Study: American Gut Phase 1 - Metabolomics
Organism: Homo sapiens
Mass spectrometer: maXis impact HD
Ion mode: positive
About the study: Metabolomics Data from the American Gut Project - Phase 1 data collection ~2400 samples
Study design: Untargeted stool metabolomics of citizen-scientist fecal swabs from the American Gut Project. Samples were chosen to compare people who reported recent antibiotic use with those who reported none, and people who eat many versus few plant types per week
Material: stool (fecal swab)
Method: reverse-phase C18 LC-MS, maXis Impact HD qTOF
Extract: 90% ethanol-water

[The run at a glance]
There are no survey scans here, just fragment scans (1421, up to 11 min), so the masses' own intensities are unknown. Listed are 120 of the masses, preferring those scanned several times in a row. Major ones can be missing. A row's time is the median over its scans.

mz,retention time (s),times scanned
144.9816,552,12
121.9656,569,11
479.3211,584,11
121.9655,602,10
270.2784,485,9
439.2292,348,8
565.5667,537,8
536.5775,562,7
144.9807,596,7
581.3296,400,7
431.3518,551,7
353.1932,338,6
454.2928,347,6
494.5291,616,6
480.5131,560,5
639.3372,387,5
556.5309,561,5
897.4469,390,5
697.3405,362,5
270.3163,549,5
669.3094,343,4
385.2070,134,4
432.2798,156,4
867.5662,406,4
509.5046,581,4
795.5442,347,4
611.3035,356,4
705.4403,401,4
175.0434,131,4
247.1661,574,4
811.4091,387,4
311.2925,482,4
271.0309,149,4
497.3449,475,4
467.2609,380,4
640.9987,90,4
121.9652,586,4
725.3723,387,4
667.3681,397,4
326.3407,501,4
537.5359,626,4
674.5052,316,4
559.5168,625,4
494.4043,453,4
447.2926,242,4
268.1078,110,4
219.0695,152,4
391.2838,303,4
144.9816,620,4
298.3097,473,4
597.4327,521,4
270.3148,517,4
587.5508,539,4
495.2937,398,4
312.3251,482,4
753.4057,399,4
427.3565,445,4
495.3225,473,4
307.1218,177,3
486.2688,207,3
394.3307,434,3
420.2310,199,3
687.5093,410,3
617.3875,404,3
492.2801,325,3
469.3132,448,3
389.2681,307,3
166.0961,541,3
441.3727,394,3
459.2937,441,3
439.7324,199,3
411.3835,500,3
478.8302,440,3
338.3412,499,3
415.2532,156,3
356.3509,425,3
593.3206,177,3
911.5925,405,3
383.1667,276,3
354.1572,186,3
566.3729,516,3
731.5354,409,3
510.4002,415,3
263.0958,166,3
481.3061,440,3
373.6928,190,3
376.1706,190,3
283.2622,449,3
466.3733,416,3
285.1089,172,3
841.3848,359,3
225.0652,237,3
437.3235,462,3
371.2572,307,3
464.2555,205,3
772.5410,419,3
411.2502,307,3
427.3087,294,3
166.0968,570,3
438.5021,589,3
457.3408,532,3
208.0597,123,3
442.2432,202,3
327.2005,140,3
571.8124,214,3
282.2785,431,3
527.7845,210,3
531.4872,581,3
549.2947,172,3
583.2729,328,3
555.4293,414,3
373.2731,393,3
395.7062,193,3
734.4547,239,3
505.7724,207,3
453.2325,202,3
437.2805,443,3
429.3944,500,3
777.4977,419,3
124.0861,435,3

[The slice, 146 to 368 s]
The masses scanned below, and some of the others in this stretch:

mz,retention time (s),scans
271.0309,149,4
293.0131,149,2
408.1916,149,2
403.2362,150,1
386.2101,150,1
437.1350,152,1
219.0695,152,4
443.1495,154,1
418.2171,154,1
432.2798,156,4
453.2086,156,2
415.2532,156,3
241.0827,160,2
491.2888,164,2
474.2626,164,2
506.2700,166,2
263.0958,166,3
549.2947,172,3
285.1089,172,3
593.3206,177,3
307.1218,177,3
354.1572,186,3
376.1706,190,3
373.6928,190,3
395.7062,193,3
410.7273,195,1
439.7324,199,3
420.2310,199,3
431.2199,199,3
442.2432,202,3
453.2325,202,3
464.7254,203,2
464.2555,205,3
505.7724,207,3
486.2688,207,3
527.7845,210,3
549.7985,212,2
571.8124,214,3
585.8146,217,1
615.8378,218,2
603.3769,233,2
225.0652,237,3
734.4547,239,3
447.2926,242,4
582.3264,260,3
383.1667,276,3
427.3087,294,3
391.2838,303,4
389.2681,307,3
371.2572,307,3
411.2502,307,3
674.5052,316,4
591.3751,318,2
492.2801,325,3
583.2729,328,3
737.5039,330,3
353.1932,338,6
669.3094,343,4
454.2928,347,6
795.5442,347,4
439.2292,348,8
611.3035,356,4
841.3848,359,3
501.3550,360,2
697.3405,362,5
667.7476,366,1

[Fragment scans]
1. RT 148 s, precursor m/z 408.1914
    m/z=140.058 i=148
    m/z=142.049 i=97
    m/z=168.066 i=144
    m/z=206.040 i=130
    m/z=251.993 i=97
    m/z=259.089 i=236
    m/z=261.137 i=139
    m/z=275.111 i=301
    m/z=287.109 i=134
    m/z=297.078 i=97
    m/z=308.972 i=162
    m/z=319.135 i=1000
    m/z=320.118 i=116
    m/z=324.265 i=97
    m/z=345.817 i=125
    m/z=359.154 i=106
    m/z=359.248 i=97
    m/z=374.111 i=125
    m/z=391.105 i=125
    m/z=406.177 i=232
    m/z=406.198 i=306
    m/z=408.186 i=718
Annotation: Small ions: 168.066 C8H10NO3+, 142.049 C6H8NO3+.

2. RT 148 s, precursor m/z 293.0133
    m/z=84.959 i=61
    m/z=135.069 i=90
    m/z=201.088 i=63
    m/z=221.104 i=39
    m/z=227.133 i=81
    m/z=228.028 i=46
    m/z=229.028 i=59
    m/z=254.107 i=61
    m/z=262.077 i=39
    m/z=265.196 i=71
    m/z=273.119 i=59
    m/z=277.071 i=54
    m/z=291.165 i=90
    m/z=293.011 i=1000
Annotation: Best ion formula, uncertain: C9H10N4NaO2S2+. This scan alone may not settle the call.

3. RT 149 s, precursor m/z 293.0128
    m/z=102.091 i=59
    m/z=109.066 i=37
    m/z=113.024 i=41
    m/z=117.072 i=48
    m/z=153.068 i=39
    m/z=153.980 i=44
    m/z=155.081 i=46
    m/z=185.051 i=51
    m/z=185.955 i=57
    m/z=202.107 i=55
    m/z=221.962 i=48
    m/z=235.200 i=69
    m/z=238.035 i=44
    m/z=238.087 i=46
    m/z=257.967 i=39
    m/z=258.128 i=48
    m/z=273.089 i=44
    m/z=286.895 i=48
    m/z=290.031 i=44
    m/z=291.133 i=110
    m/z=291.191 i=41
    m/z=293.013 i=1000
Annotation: Best ion formula, uncertain: C9H10N4NaO2S2+. This scan alone may not settle the call.

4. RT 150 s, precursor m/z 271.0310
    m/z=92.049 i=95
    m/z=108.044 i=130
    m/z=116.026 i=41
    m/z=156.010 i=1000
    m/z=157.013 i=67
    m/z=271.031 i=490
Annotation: [M+H]+ of sulfamethizole (C9H10N4O2S2); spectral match. Cc1nnc(NS(=O)(=O)c2ccc(N)cc2)s1.
Peaks:
m/z 271.031 precursor
m/z 156.010 C6H6NO2S+ from *S(=O)(=O)c1ccc(N)cc1
m/z 108.044 C6H6NO+ (loss of C3H5N3OS2)
m/z 92.049 C6H6N+ from *c1ccc(N)cc1

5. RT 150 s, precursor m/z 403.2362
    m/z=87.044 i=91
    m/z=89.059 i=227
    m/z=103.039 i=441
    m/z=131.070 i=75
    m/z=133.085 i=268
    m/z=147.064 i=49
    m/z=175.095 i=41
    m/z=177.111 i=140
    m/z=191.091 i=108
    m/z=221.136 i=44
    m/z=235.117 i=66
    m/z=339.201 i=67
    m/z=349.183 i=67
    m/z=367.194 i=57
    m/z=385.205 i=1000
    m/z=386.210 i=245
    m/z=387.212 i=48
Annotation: Likely magnesium adduct ion: MgC14H36N4O6Na+. (p = 0.73)

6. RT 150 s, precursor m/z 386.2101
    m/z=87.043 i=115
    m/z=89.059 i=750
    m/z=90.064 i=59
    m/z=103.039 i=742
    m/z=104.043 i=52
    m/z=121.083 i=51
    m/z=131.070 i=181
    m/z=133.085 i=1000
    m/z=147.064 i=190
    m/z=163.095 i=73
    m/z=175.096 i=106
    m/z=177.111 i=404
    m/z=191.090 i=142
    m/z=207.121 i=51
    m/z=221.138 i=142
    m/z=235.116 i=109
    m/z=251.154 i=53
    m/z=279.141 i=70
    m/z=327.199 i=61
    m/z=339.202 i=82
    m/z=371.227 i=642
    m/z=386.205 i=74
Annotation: Likely magnesium adduct ion: MgC13H34N2O9+. (p = 0.74)

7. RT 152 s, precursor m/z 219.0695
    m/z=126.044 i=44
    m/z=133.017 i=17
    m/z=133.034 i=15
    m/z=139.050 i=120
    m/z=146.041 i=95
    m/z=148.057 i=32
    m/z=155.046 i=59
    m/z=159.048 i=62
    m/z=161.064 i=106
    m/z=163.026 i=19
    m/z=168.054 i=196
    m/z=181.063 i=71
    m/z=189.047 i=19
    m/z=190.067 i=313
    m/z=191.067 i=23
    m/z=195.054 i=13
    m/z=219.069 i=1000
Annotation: Mass differences fit C2H4O2 to 159.048.

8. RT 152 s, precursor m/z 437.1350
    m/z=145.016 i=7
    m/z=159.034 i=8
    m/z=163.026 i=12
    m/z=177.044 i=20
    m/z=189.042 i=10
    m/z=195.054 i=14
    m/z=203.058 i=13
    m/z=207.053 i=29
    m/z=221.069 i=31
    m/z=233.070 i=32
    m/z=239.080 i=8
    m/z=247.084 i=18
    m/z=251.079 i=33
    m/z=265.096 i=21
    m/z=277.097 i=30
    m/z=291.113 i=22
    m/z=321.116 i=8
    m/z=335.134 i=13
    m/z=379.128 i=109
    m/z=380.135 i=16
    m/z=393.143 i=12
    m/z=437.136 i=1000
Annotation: Likely metal adduct ion. (p = 0.59)

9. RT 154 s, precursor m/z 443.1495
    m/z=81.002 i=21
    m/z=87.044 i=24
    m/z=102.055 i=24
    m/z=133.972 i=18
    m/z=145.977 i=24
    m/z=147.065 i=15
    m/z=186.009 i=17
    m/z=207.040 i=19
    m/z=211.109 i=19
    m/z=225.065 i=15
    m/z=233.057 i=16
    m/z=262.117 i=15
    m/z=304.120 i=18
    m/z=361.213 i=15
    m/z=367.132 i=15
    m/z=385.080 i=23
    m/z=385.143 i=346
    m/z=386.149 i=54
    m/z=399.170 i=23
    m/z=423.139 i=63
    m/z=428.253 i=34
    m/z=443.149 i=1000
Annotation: Small ions: 102.055 C4H8NO2+, 87.044 C4H7O2+.

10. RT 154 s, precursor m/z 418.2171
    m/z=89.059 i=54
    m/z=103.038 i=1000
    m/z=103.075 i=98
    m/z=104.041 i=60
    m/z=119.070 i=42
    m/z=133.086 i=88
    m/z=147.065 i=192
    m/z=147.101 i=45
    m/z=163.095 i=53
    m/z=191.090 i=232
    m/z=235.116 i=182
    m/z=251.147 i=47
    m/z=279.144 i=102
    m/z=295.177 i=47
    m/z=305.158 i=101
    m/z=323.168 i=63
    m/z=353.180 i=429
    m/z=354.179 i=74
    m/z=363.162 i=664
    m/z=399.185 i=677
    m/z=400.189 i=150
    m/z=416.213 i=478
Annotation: Small ions: 133.086 C6H13O3+, 103.038 C4H7O3+, 89.059 C4H9O2+.

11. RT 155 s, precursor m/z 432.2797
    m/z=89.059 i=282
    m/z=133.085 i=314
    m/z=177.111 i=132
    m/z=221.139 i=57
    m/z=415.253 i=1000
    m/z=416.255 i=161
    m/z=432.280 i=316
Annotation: Likely Nonaethylene glycol, OCCOCCOCCOCCOCCOCCOCCOCCOCCO (C18H38O10, [M+NH4]+). (p = 0.87). Class: Organooxygen compounds.
Peaks:
m/z 432.280 precursor
m/z 415.253 C18H39O10+ (loss of NH3)
m/z 221.139 C10H21O5+ from *CCOCCOCCOCCOCCO
m/z 177.111 C8H17O4+ from *CCOCCOCCOCCO
m/z 133.085 C6H13O3+ from *CCOCCOCCO
m/z 89.059 C4H9O2+ from *CCOCCO
Chance of each structure for C18H38O10 [M+NH4]+:
87% Nonaethylene glycol, OCCOCCOCCOCCOCCOCCOCCOCCOCCO
13% none of these

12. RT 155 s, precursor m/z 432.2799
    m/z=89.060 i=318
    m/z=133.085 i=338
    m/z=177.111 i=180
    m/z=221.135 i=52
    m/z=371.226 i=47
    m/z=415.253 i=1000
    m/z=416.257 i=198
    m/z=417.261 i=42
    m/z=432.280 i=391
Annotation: Likely Nonaethylene glycol, OCCOCCOCCOCCOCCOCCOCCOCCOCCO (C18H38O10, [M+NH4]+). (p = 0.87).
Peaks:
m/z 432.280 precursor
m/z 415.253 C18H39O10+ (loss of NH3)
m/z 371.226 C16H35O9+ from *OCCOCCOCCOCCOCCOCCOCCOCCO
m/z 177.111 C8H17O4+ from *CCOCCOCCOCCO
m/z 133.085 C6H13O3+ from *CCOCCOCCO
m/z 89.060 C4H9O2+ from *CCOCCO
Chance of each structure for C18H38O10 [M+NH4]+:
87% Nonaethylene glycol, OCCOCCOCCOCCOCCOCCOCCOCCOCCO
13% none of these

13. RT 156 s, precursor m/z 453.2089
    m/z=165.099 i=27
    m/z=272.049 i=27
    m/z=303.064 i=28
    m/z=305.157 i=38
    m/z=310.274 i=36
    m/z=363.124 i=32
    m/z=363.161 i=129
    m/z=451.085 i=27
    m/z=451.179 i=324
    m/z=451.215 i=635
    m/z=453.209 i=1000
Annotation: Appears at about the same time as scan 11, and together they fit one molecule, C18H38O10, as [M+NH4]+ there and [M+K]+ here. So this ion is probably C18H38KO10+.

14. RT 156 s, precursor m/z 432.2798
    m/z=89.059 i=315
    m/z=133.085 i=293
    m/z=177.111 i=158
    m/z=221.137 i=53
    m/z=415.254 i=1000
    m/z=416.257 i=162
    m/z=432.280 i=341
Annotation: Likely Nonaethylene glycol, OCCOCCOCCOCCOCCOCCOCCOCCOCCO (C18H38O10, [M+NH4]+). (p = 0.87).
Peaks:
m/z 432.280 precursor
m/z 415.254 C18H39O10+ (loss of NH3)
m/z 221.137 C10H21O5+ from *CCOCCOCCOCCOCCO
m/z 177.111 C8H17O4+ from *CCOCCOCCOCCO
m/z 133.085 C6H13O3+ from *CCOCCOCCO
m/z 89.059 C4H9O2+ from *CCOCCO
Chance of each structure for C18H38O10 [M+NH4]+:
87% Nonaethylene glycol, OCCOCCOCCOCCOCCOCCOCCOCCOCCO
13% none of these

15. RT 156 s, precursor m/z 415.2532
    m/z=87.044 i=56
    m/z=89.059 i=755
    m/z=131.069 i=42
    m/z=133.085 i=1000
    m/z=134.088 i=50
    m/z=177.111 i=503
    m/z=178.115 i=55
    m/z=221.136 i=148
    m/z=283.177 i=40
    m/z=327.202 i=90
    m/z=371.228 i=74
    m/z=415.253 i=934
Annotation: Comes out with scan 11, and together they fit one molecule, C18H38O10, as [M+NH4]+ there and [M+H]+ here. [M+H]+, C18H38O10, OCCOCCOCCOCCOCCOCCOCCOCCOCCO, Nonaethylene glycol [level 2].
Peaks:
m/z 415.253 precursor
m/z 371.228 C16H35O9+ (loss of C2H4O)
m/z 327.202 C14H31O8+ from *OCCOCCOCCOCCOCCOCCOCCO
m/z 177.111 C8H17O4+ from *CCOCCOCCOCCO
m/z 133.085 C6H13O3+ from *CCOCCOCCO
m/z 131.069 C6H11O3+
m/z 89.059 C4H9O2+ from *CCOCCO
m/z 87.044 C4H7O2+

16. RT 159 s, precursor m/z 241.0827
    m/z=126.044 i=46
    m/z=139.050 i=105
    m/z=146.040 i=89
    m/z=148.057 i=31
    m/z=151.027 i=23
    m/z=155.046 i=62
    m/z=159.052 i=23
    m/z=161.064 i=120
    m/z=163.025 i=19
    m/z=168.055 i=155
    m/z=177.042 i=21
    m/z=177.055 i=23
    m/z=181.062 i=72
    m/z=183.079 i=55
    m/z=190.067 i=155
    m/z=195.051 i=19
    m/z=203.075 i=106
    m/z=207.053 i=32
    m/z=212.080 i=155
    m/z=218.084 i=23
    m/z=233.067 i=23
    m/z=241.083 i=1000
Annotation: Mass differences fit C2H4O2 to 181.062. Small ions: 168.055 C10H6N3+, 139.050 C6H7N2O2+.

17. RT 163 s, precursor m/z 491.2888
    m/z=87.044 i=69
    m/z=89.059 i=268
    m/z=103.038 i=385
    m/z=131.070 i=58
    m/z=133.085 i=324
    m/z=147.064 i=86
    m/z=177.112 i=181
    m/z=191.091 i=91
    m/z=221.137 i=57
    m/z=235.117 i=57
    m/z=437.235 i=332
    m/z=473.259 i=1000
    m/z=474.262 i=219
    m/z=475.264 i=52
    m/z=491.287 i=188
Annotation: Best ion formula, uncertain: C28H44O5P+. The call may need more than this one scan.

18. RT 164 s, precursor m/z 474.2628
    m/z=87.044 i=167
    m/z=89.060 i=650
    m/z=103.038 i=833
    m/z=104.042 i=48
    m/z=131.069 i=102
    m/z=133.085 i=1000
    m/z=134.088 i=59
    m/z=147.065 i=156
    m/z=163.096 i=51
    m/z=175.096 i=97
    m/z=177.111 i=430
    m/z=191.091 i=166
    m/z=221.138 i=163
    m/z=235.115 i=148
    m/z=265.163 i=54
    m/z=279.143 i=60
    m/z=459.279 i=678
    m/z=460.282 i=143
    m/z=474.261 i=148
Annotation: Small ions: 103.038 C4H7O3+, 89.060 C4H9O2+, 87.044 C4H7O2+. Often a marker: 89.060 (polyethylene glycol unit); isomers are possible.

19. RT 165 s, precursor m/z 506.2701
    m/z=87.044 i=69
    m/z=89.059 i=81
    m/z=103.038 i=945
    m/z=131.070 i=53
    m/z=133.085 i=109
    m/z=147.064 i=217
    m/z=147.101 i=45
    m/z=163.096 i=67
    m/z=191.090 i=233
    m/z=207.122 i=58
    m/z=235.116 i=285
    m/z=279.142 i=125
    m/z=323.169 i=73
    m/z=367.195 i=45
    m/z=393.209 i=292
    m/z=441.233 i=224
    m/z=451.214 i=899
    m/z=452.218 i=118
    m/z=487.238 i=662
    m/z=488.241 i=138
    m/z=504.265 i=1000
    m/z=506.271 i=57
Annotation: Small ions: 103.038 C4H7O3+, 89.059 C4H9O2+, 87.044 C4H7O2+.

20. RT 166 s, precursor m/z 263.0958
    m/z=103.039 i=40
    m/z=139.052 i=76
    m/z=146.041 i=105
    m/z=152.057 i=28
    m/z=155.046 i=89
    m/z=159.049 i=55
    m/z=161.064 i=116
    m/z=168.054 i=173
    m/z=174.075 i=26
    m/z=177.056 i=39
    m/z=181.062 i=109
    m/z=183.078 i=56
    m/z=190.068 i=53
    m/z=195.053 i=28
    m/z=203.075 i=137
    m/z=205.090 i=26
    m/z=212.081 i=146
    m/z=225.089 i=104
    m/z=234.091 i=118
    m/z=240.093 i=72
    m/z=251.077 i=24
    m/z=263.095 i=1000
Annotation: Mass differences fit C2H4O2 to 203.075. Small ions: 103.039 C4H7O3+.

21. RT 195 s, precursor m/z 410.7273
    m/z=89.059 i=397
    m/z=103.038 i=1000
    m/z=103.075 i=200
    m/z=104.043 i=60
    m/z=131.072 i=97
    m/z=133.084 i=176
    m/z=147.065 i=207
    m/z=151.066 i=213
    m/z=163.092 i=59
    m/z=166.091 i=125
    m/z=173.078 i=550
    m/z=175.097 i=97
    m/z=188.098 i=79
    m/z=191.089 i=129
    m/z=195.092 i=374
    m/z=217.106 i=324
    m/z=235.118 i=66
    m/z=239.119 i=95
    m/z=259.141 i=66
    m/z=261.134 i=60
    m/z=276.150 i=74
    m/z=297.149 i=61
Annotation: Small ions: 103.038 C4H7O3+, 89.059 C4H9O2+. Often a marker: 89.059 (polyethylene glycol unit); isomers are possible.

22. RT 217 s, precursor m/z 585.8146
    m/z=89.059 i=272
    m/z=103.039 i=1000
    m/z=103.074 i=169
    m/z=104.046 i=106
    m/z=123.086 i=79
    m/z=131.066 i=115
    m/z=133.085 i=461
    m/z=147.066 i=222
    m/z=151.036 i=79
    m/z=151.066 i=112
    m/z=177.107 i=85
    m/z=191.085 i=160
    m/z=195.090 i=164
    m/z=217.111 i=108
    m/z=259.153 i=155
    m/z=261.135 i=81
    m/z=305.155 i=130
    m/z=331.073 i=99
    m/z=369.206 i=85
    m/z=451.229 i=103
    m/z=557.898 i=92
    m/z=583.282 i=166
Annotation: Small ions: 103.039 C4H7O3+, 89.059 C4H9O2+. Often a marker: 89.059 (polyethylene glycol unit); isomers are possible.

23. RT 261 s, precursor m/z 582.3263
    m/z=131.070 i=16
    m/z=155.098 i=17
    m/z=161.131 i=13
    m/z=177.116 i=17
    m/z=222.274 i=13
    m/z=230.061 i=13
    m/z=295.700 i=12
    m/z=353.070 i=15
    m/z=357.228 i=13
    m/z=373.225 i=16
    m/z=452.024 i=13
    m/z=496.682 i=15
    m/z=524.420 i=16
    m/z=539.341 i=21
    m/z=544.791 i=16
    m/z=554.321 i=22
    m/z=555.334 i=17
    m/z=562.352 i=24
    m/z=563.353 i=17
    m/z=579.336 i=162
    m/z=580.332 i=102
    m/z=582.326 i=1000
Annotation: Small ions: 161.131 C12H17+, 131.070 C6H11O3+.

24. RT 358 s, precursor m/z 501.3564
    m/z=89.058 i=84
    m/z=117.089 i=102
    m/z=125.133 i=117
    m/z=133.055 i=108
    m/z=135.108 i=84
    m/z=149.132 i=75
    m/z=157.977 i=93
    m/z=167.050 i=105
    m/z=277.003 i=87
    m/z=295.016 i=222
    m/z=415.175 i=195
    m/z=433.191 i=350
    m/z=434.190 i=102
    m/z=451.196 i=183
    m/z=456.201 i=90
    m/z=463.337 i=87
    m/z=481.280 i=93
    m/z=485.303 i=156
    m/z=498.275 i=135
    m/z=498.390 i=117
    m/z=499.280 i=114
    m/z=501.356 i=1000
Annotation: Best ion formula, uncertain: C29H50NaO5+. This ion alone may not settle the call. Much of the strong signal is not assigned to this ion.

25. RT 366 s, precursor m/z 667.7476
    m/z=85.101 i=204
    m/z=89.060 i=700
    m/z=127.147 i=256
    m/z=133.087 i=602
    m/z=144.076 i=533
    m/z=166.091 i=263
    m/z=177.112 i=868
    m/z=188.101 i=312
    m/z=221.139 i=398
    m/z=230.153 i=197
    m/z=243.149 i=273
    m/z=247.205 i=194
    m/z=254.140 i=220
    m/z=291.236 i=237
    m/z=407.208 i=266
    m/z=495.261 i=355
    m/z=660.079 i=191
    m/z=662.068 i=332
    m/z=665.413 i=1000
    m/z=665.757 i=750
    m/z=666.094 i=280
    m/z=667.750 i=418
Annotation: Small ions: 127.147 C9H19+, 89.060 C4H9O2+, 85.101 C6H13+. Often a marker: 89.060 (polyethylene glycol unit); isomers are possible.

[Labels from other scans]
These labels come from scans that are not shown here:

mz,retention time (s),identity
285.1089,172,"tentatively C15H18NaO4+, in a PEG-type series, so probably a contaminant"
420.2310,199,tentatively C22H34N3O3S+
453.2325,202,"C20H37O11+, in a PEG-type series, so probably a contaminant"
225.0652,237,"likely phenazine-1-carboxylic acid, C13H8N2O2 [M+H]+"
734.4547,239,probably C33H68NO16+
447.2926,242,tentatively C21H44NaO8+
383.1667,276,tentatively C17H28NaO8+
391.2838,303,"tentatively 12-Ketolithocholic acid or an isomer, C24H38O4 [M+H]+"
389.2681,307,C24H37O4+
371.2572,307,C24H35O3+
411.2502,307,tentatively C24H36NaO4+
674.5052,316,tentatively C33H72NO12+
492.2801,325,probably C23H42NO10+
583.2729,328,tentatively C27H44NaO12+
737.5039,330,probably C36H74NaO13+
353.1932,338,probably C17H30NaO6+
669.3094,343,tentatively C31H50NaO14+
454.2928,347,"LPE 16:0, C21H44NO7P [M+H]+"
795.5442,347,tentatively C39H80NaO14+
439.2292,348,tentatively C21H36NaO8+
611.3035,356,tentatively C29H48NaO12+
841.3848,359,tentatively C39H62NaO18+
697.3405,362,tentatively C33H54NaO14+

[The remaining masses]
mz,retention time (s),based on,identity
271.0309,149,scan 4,"putatively sulfamethizole, C9H10N4O2S2 [M+H]+, often an added standard"
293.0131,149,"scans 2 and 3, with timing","probably [M+Na]+ of the molecule that gives 271.0309 (putatively sulfamethizole), often an added standard"
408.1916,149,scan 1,unknown
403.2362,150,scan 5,probably a magnesium adduct ion
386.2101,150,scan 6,probably a magnesium adduct ion
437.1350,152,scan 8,probably a metal adduct ion
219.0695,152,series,"probably a PEG-type polymer or detergent, one of a series with steps of C2H4O"
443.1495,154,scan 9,unknown
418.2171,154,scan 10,unknown
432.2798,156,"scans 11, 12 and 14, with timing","probably [M+NH4]+ of the molecule that gives 415.2532 (putatively Nonaethylene glycol), usually a lab contaminant"
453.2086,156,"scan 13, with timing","probably [M+K]+ of the molecule that gives 415.2532 (putatively Nonaethylene glycol), usually a lab contaminant"
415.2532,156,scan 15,"putatively Nonaethylene glycol, C18H38O10 [M+H]+, usually a lab contaminant"
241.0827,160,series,"probably a PEG-type polymer or detergent, one of a series with steps of C2H4O"
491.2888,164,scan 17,tentatively C28H44O5P+
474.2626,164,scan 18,unknown
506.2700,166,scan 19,unknown
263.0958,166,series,"probably a PEG-type polymer or detergent, one of a series with steps of C2H4O"
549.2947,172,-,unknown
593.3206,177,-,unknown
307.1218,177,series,"probably a PEG-type polymer or detergent, one of a series with steps of C2H4O"
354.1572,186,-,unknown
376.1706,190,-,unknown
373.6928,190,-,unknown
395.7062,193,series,"probably a PEG-type polymer or detergent, one of a series with steps of C2H4O"
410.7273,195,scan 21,unknown
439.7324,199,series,"probably a PEG-type polymer or detergent, one of a series with steps of C2H4O"
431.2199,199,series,"probably a PEG-type polymer or detergent, one of a series with steps of C2H4O"
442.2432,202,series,"probably a PEG-type polymer or detergent, one of a series with steps of C2H4O"
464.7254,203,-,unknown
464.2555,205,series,"probably a PEG-type polymer or detergent, one of a series with steps of C2H4O"
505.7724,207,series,"probably a PEG-type polymer or detergent, one of a series with steps of C2H4O"
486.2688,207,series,"probably a PEG-type polymer or detergent, one of a series with steps of C2H4O"
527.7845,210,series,"probably a PEG-type polymer or detergent, one of a series with steps of C2H4O"
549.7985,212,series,"probably a PEG-type polymer or detergent, one of a series with steps of C2H4O"
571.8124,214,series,"probably a PEG-type polymer or detergent, one of a series with steps of C2H4O"
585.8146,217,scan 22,unknown
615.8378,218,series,"probably a PEG-type polymer or detergent, one of a series with steps of C2H4O"
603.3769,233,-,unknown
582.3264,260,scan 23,unknown
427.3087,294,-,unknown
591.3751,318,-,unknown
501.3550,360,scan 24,tentatively C29H50NaO5+ (the spectrum may be mixed)
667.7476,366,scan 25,unknown

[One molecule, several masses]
- At 149 s, 2 masses probably come from one molecule, putatively sulfamethizole (C9H10N4O2S2), often an added standard: 271.0309 [M+H]+ and 293.0131 [M+Na]+.
- At 156 s, 3 masses probably come from one molecule, putatively Nonaethylene glycol (C18H38O10), usually a lab contaminant: 415.2532 [M+H]+, 432.2798 [M+NH4]+ and 453.2086 [M+K]+.